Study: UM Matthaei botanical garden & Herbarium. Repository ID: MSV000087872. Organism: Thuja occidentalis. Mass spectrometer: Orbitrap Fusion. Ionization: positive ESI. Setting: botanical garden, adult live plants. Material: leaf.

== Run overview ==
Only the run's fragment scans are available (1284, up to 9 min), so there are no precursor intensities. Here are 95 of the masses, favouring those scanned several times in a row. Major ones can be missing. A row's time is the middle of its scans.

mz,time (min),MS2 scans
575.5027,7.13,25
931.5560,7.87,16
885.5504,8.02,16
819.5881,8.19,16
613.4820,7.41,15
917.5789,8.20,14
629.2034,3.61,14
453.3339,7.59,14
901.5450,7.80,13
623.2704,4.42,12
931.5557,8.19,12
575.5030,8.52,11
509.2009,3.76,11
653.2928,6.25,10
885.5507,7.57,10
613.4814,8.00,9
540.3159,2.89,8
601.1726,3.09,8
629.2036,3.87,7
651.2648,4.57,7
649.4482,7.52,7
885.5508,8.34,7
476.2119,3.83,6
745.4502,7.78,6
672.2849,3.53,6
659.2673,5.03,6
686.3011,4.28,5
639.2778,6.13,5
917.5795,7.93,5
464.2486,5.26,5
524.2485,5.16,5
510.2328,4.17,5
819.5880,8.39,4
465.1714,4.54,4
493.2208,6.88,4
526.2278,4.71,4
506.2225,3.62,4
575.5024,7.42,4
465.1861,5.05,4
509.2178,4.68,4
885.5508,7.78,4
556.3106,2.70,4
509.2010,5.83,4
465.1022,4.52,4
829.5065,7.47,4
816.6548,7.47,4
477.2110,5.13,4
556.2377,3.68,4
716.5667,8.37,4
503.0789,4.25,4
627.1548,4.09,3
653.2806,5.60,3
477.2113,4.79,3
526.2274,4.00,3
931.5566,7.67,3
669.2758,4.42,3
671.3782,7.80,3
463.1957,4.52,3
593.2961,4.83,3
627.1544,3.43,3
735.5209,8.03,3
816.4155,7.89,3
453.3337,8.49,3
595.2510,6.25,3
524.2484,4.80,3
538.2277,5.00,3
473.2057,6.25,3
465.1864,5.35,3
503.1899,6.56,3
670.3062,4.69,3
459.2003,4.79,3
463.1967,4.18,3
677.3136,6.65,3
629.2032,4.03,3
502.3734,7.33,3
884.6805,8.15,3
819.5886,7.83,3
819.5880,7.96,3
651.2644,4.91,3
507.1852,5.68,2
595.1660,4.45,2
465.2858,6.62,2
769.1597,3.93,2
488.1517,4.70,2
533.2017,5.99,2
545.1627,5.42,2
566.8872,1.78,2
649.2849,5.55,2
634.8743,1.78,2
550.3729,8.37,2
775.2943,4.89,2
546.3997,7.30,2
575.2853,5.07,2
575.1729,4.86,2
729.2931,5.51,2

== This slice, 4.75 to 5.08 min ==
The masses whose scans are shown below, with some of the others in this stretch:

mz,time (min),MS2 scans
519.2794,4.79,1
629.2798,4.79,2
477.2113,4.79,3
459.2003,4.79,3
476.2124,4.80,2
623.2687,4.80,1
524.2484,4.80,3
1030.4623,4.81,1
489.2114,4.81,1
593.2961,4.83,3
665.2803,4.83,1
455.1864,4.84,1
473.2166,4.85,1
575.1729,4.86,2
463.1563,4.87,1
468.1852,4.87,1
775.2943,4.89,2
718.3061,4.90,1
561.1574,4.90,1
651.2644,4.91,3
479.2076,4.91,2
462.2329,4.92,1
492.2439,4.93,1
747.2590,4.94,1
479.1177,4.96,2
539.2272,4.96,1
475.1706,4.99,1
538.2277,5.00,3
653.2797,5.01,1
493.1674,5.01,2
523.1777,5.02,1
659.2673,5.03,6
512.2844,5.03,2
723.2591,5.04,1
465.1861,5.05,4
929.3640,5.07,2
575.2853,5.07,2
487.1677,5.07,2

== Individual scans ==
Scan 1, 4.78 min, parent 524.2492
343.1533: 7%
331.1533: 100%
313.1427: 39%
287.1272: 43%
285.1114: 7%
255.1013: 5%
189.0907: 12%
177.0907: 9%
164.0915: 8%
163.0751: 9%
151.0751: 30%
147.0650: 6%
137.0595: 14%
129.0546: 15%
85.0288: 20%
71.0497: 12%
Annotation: C26H34O10, [M+NH4]+: Icariside E4 or an isomer (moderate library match). COc1cc(C2Oc3c(OC)cc(CCCO)cc3C2CO)ccc1OC1OC(C)C(O)C(O)C1O.
Annotated peaks:
- m/z 71.0497 C4H7O+
- m/z 85.0288 C4H5O2+
- m/z 129.0546 C6H9O3+
- m/z 137.0595 C8H9O2+
- m/z 147.0650 C6H11O4+
- m/z 151.0751 C9H11O2+
- m/z 163.0751 C10H11O2+
- m/z 164.0915 C6H14NO4+
- m/z 177.0907 C11H13O2+
- m/z 287.1272 C17H19O4+
- m/z 313.1427 C19H21O4+
- m/z 331.1533 C19H23O5+
- m/z 343.1533 C20H23O5+

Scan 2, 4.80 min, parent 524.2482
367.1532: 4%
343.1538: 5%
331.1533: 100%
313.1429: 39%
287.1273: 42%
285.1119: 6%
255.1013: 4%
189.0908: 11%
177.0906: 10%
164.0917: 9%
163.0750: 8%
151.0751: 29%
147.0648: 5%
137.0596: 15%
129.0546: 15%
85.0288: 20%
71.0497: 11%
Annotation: Formula C26H34O10, ion [M+NH4]+. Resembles Icariside E4 (C(O)CCc1cc(OC)c2c(c1)C(CO)C(c1ccc(OC3OC(C)C(O)C(O)C3O)c(OC)c1)O2) but not peak for peak; possibly an isomer. (Phenylpropanoids and polyketides / 2-arylbenzofuran flavonoids).
Annotated peaks:
- m/z 71.0497 C4H7O+
- m/z 85.0288 C4H5O2+
- m/z 129.0546 C6H9O3+
- m/z 137.0596 C8H9O2+
- m/z 147.0648 C6H11O4+
- m/z 151.0751 C9H11O2+
- m/z 163.0750 C10H11O2+
- m/z 164.0917 C6H14NO4+
- m/z 177.0906 C11H13O2+
- m/z 287.1273 C17H19O4+
- m/z 313.1429 C19H21O4+
- m/z 331.1533 C19H23O5+
- m/z 343.1538 C20H23O5+

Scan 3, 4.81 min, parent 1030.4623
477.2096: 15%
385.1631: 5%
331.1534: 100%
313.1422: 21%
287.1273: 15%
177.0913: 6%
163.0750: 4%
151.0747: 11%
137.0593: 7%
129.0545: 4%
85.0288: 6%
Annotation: Appears at about the same time as scan 1, and together they fit one molecule, C26H34O10, as [M+NH4]+ there and [2M+NH4]+ here. [2M+NH4]+ of C26H34O10; probably Icariside E4, COc1cc(C2Oc3c(OC)cc(CCCO)cc3C2CO)ccc1OC1OC(C)C(O)C(O)C1O or a near isomer. (p = 0.71). Likely class: 2-arylbenzofuran flavonoids. This ion alone may not settle the call.
Annotated peaks:
- m/z 85.0288 C4H5O2+
- m/z 129.0545 C6H9O3+
- m/z 137.0593 C8H9O2+
- m/z 151.0747 C9H11O2+
- m/z 163.0750 C10H11O2+
- m/z 177.0913 C11H13O2+
- m/z 287.1273 C17H19O4+
- m/z 313.1422 C19H21O4+
- m/z 331.1534 C19H23O5+
- m/z 385.1631 C22H25O6+
- m/z 477.2096 C35H27NO+•

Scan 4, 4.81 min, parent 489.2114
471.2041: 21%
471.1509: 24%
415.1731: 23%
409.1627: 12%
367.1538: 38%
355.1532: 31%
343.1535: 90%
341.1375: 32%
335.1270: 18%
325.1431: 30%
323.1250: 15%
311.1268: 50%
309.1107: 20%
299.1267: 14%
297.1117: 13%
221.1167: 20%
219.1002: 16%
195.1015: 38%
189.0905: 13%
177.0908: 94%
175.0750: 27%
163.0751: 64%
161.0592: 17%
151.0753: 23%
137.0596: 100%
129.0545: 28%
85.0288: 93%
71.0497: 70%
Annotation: Best ion formula, uncertain: C26H33O9+. (p = 0.88).
Annotated peaks:
- m/z 71.0497 C4H7O+
- m/z 85.0288 C4H5O2+
- m/z 129.0545 C6H9O3+
- m/z 137.0596 C8H9O2+
- m/z 151.0753 C9H11O2+
- m/z 161.0592 C10H9O2+
- m/z 163.0751 C10H11O2+
- m/z 175.0750 C11H11O2+
- m/z 177.0908 C11H13O2+
- m/z 189.0905 C12H13O2+
- m/z 195.1015 C11H15O3+
- m/z 221.1167 C13H17O3+
- m/z 297.1117 C18H17O4+
- m/z 299.1267 C18H19O4+
- m/z 311.1268 C19H19O4+
- m/z 325.1431 C20H21O4+
- m/z 341.1375 C20H21O5+
- m/z 343.1535 C20H23O5+
- m/z 355.1532 C21H23O5+
- m/z 367.1538 C22H23O5+
- m/z 471.2041 C26H31O8+ (loss of H2O)

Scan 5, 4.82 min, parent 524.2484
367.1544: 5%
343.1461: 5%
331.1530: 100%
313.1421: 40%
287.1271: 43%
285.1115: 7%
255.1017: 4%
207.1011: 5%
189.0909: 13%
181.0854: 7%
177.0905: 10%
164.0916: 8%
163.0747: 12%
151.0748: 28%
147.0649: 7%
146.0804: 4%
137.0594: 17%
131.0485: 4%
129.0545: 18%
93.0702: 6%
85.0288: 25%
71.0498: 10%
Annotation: Comes out with scan 3, and together they fit one molecule, C26H34O10, as [2M+NH4]+ there and [M+NH4]+ here. Tentative: Icariside E4 (C26H34O10, [M+NH4]+), COc1cc(C2Oc3c(OC)cc(CCCO)cc3C2CO)ccc1OC1OC(C)C(O)C(O)C1O, or a close isomer.
Annotated peaks:
- m/z 71.0498 C4H7O+
- m/z 85.0288 C4H5O2+
- m/z 129.0545 C6H9O3+
- m/z 137.0594 C8H9O2+
- m/z 147.0649 C6H11O4+
- m/z 151.0748 C9H11O2+
- m/z 163.0747 C10H11O2+
- m/z 164.0916 C6H14NO4+
- m/z 177.0905 C11H13O2+
- m/z 287.1271 C17H19O4+
- m/z 313.1421 C19H21O4+
- m/z 331.1530 C19H23O5+

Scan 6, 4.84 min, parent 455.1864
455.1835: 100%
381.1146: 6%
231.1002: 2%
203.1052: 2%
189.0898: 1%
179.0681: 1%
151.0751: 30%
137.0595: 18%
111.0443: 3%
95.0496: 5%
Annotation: By mass alone: 111.0443 C6H7O2+, 95.0496 C6H7O+. Tentative formulas, best first: C20H32NaO10+, score 0.20; C24H32NaO5S+, score 0.11. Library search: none.

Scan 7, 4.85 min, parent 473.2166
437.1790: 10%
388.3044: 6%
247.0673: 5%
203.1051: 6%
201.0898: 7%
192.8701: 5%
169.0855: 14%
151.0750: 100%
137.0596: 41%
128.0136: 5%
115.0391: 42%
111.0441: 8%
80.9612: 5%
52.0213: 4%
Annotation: Best ion formula, uncertain: C26H33O8+. (p = 0.62).
Annotated peaks:
- m/z 111.0441 C6H7O2+
- m/z 115.0391 C5H7O3+
- m/z 137.0596 C8H9O2+
- m/z 151.0750 C9H11O2+
- m/z 169.0855 C9H13O3+

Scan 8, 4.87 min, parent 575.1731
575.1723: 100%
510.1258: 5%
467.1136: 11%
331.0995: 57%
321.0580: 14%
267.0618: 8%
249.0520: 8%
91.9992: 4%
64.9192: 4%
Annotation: [M+Na]+ of C26H32O13: benzyl 2-neohesperidosyloxy-6-hydroxybenzoate, CC1OC(OC2C(Oc3cccc(O)c3C(=O)OCc3ccccc3)OC(CO)C(O)C2O)C(O)C(O)C1O, or an isomer much like it. (p = 0.91).
Ranked candidates for C26H32O13 [M+Na]+:
- benzyl 2-neohesperidosyloxy-6-hydroxybenzoate, CC1OC(OC2C(Oc3cccc(O)c3C(=O)OCc3ccccc3)OC(CO)C(O)C2O)C(O)C(O)C1O 0.49
- CC1OC(OC2C(O)C(CO)OC(Oc3cccc(O)c3C(=O)OCc3ccccc3)C2O)C(O)C(O)C1O 0.03
- other 0.48
Annotated peaks:
- m/z 249.0520 C14H10NaO3+
- m/z 267.0618 C14H12NaO4+
- m/z 321.0580 C13H14NaO8+
- m/z 331.0995 C12H20NaO9+
- m/z 575.1723 precursor

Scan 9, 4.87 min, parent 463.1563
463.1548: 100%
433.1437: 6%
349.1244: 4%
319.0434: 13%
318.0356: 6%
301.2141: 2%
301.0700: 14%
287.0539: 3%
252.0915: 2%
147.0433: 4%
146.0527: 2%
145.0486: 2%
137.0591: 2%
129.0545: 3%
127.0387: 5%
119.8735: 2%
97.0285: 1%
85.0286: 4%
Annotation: By mass alone: 97.0285 C5H5O2+, 85.0286 C4H5O2+. Formula: undetermined. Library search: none.

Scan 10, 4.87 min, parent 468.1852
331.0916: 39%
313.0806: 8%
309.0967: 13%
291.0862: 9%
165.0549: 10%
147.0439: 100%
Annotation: Best ion formula, uncertain: C22H30NO10+. (p = 0.80).
Annotated peaks:
- m/z 147.0439 C9H7O2+
- m/z 165.0549 C9H9O3+
- m/z 291.0862 C15H15O6+
- m/z 309.0967 C15H17O7+
- m/z 331.0916 C13H17NO9+•

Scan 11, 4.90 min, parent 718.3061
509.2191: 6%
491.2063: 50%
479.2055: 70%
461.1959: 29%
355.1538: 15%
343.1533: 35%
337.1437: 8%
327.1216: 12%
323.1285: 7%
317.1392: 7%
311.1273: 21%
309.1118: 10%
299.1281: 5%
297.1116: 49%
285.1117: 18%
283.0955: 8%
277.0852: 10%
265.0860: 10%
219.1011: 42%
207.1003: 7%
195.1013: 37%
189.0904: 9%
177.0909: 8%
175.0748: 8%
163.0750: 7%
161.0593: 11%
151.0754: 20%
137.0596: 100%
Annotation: Likely formula C36H44O14 ([M+NH4]+, ion C36H48NO14+). (p = 0.97).
Annotated peaks:
- m/z 137.0596 C8H9O2+
- m/z 151.0754 C9H11O2+
- m/z 161.0593 C10H9O2+
- m/z 163.0750 C10H11O2+
- m/z 175.0748 C11H11O2+
- m/z 177.0909 C11H13O2+
- m/z 189.0904 C12H13O2+
- m/z 195.1013 C11H15O3+
- m/z 219.1011 C13H15O3+
- m/z 265.0860 C17H13O3+
- m/z 277.0852 C18H13O3+
- m/z 283.0955 C17H15O4+
- m/z 285.1117 C17H17O4+
- m/z 297.1116 C18H17O4+
- m/z 299.1281 C18H19O4+
- m/z 309.1118 C19H17O4+
- m/z 311.1273 C19H19O4+
- m/z 317.1392 C18H21O5+
- m/z 323.1285 C20H19O4+
- m/z 327.1216 C19H19O5+
- m/z 337.1437 C21H21O4+
- m/z 343.1533 C20H23O5+
- m/z 355.1538 C21H23O5+
- m/z 461.1959 C28H29O6+
- m/z 479.2055 C28H31O7+
- m/z 491.2063 C29H31O7+
- m/z 509.2191 C29H33O8+

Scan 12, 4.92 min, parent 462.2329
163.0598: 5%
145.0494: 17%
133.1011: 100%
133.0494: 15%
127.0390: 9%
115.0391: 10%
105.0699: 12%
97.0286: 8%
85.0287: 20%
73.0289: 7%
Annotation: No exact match. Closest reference: 2-(4-Methoxyphenyl)ethyl 6-O-alpha-L-arabinopyranosyl-beta-D-glucopyranoside, COc1ccc(CCOC2OC(COC3OCC(O)C(O)C3O)C(O)C(O)C2O)cc1 ([M+NH4]+ 464.2126), shifted by -1.9793 (+CH2 -O). So [M+NH4]+ of C21H32O10. The link is tentative.
Annotated peaks:
- m/z 73.0289 C3H5O2+
- m/z 85.0287 C4H5O2+
- m/z 97.0286 C5H5O2+
- m/z 105.0699 C8H9+
- m/z 115.0391 C5H7O3+
- m/z 127.0390 C6H7O3+
- m/z 133.0494 C5H9O4+
- m/z 133.1011 C10H13+
- m/z 145.0494 C6H9O4+
- m/z 163.0598 C6H11O5+

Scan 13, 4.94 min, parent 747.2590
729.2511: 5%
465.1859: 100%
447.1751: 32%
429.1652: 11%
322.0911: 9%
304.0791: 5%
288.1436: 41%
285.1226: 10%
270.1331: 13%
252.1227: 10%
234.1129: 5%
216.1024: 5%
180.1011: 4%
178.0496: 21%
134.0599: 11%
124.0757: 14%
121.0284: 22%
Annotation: Tentative formulas, best first: C35H43N2O16+, score 0.26. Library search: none.

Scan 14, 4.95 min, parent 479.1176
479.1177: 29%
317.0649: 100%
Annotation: Ion formula C22H23O12+; adduct and structure open. (p = 0.92). Likely class: Flavonoids.
Annotated peaks:
- m/z 317.0649 C16H13O7+
- m/z 479.1177 precursor

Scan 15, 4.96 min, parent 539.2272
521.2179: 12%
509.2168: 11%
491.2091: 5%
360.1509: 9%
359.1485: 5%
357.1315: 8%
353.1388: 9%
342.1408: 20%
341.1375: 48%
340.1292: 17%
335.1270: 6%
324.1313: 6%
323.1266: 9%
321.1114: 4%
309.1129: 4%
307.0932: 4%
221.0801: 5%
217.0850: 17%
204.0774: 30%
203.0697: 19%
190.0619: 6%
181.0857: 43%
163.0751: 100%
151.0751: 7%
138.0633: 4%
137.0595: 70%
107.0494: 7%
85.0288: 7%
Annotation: Ion formula C30H35O9+; adduct and structure open. (p = 1.00).
Annotated peaks:
- m/z 85.0288 C4H5O2+
- m/z 107.0494 C7H7O+
- m/z 137.0595 C8H9O2+
- m/z 151.0751 C9H11O2+
- m/z 163.0751 C10H11O2+
- m/z 181.0857 C10H13O3+
- m/z 203.0697 C12H11O3+
- m/z 204.0774 C12H12O3+•
- m/z 217.0850 C13H13O3+
- m/z 221.0801 C12H13O4+
- m/z 309.1129 C19H17O4+
- m/z 321.1114 C20H17O4+
- m/z 323.1266 C20H19O4+
- m/z 335.1270 C21H19O4+
- m/z 340.1292 C20H20O5+•
- m/z 341.1375 C20H21O5+
- m/z 353.1388 C21H21O5+
- m/z 359.1485 C20H23O6+
- m/z 491.2091 C29H31O7+ (loss of CH4O2)
- m/z 509.2168 C29H33O8+ (loss of CH2O)
- m/z 521.2179 C30H33O8+ (loss of H2O)

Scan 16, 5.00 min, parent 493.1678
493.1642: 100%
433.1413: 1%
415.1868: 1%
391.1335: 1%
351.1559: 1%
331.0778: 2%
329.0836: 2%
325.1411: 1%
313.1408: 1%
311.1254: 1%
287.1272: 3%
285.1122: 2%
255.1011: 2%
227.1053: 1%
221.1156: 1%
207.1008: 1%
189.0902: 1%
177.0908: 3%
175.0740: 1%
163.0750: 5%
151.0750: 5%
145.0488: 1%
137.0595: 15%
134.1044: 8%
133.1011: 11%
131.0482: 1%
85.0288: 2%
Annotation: By mass alone: 133.1011 C10H13+, 85.0288 C4H5O2+. Formula: undetermined. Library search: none.

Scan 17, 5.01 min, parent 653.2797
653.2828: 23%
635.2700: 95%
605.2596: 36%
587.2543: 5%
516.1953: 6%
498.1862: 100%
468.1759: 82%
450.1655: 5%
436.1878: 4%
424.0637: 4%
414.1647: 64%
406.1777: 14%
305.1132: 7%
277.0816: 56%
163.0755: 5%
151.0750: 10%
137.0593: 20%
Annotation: Best formula C34H41FN4O6S as [M+H]+; not identified further.
Annotated peaks:
- m/z 137.0593 C8H9O2+
- m/z 151.0750 C9H11O2+
- m/z 163.0755 C10H11O2+
- m/z 468.1759 C25H27FN3O3S+
- m/z 498.1862 C26H29FN3O4S+
- m/z 587.2543 C34H36FN2O6+
- m/z 605.2596 C33H38FN4O4S+ (loss of CH4O2)
- m/z 635.2700 C34H40FN4O5S+ (loss of H2O)
- m/z 653.2828 precursor

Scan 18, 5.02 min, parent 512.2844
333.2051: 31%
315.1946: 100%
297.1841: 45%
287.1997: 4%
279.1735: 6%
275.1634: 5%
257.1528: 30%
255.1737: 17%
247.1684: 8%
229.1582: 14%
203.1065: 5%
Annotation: Likely formula C26H38O9 ([M+NH4]+, ion C26H42NO9+). (p = 0.96).
Annotated peaks:
- m/z 203.1065 C13H15O2+
- m/z 229.1582 C16H21O+
- m/z 247.1684 C16H23O2+
- m/z 255.1737 C18H23O+
- m/z 257.1528 C17H21O2+
- m/z 275.1634 C17H23O3+
- m/z 279.1735 C20H23O+
- m/z 287.1997 C19H27O2+
- m/z 315.1946 C20H27O3+
- m/z 333.2051 C20H29O4+

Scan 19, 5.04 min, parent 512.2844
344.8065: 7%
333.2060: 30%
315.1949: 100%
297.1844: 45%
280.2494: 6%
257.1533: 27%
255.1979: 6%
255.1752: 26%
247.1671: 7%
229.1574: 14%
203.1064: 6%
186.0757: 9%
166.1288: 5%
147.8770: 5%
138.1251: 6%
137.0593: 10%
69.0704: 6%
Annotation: Likely formula C26H38O9 ([M+NH4]+, ion C26H42NO9+). (p = 0.94).
Annotated peaks:
- m/z 69.0704 C5H9+
- m/z 137.0593 C8H9O2+
- m/z 186.0757 C8H12NO4+
- m/z 203.1064 C13H15O2+
- m/z 255.1752 C18H23O+
- m/z 257.1533 C17H21O2+
- m/z 315.1949 C20H27O3+
- m/z 333.2060 C20H29O4+

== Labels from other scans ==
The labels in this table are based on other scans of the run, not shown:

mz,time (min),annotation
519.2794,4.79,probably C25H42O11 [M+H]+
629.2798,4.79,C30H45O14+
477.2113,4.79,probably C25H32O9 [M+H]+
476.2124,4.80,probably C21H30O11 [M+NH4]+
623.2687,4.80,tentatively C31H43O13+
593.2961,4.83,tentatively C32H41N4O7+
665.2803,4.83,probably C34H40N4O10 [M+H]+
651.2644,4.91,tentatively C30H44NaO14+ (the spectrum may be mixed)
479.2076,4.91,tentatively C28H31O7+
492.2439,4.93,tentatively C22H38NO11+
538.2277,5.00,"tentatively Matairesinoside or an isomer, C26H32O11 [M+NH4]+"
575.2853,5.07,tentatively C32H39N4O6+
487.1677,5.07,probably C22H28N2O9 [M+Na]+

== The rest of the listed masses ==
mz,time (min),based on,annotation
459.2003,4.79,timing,probably [M+H-H2O]+ of the molecule that gives 477.2113 (C25H32O9)
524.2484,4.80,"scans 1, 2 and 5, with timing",probably [M+NH4]+ of the molecule that gives 1030.4623 (likely Icariside E4 or an isomer)
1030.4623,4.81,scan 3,"likely Icariside E4 or an isomer, C26H34O10 [2M+NH4]+"
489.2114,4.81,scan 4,tentatively C26H33O9+
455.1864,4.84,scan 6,unknown
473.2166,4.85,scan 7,tentatively C26H33O8+
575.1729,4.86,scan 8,"benzyl 2-neohesperidosyloxy-6-hydroxybenzoate or an isomer, C26H32O13 [M+Na]+"
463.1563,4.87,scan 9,unknown
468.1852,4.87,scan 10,tentatively C22H30NO10+
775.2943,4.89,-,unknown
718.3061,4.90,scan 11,probably C36H44O14 [M+NH4]+
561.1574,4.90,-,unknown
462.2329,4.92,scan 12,probably C21H32O10 [M+NH4]+
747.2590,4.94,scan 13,unknown
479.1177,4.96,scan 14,C22H23O12+
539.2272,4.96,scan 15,C30H35O9+
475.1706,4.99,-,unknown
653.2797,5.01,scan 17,probably C34H41FN4O6S [M+H]+
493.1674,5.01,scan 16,unknown
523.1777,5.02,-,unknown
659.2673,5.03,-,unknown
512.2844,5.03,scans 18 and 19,probably C26H38O9 [M+NH4]+
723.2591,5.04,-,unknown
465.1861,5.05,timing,probably [M+H]+ of the molecule that gives 487.1677 (C22H28N2O9)
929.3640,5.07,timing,probably [2M+H]+ of the molecule that gives 487.1677 (C22H28N2O9)

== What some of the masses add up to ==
- At 4.79 min, 2 masses probably come from one molecule, C25H32O9: 477.2113 [M+H]+ and 459.2003 [M+H-H2O]+.
- At 4.81 min, 2 masses probably come from one molecule, likely Icariside E4 or an isomer (C26H34O10): 1030.4623 [2M+NH4]+ and 524.2484 [M+NH4]+.
- At 5.07 min, 3 masses probably come from one molecule, C22H28N2O9: 487.1677 [M+Na]+, 465.1861 [M+H]+ and 929.3640 [2M+H]+.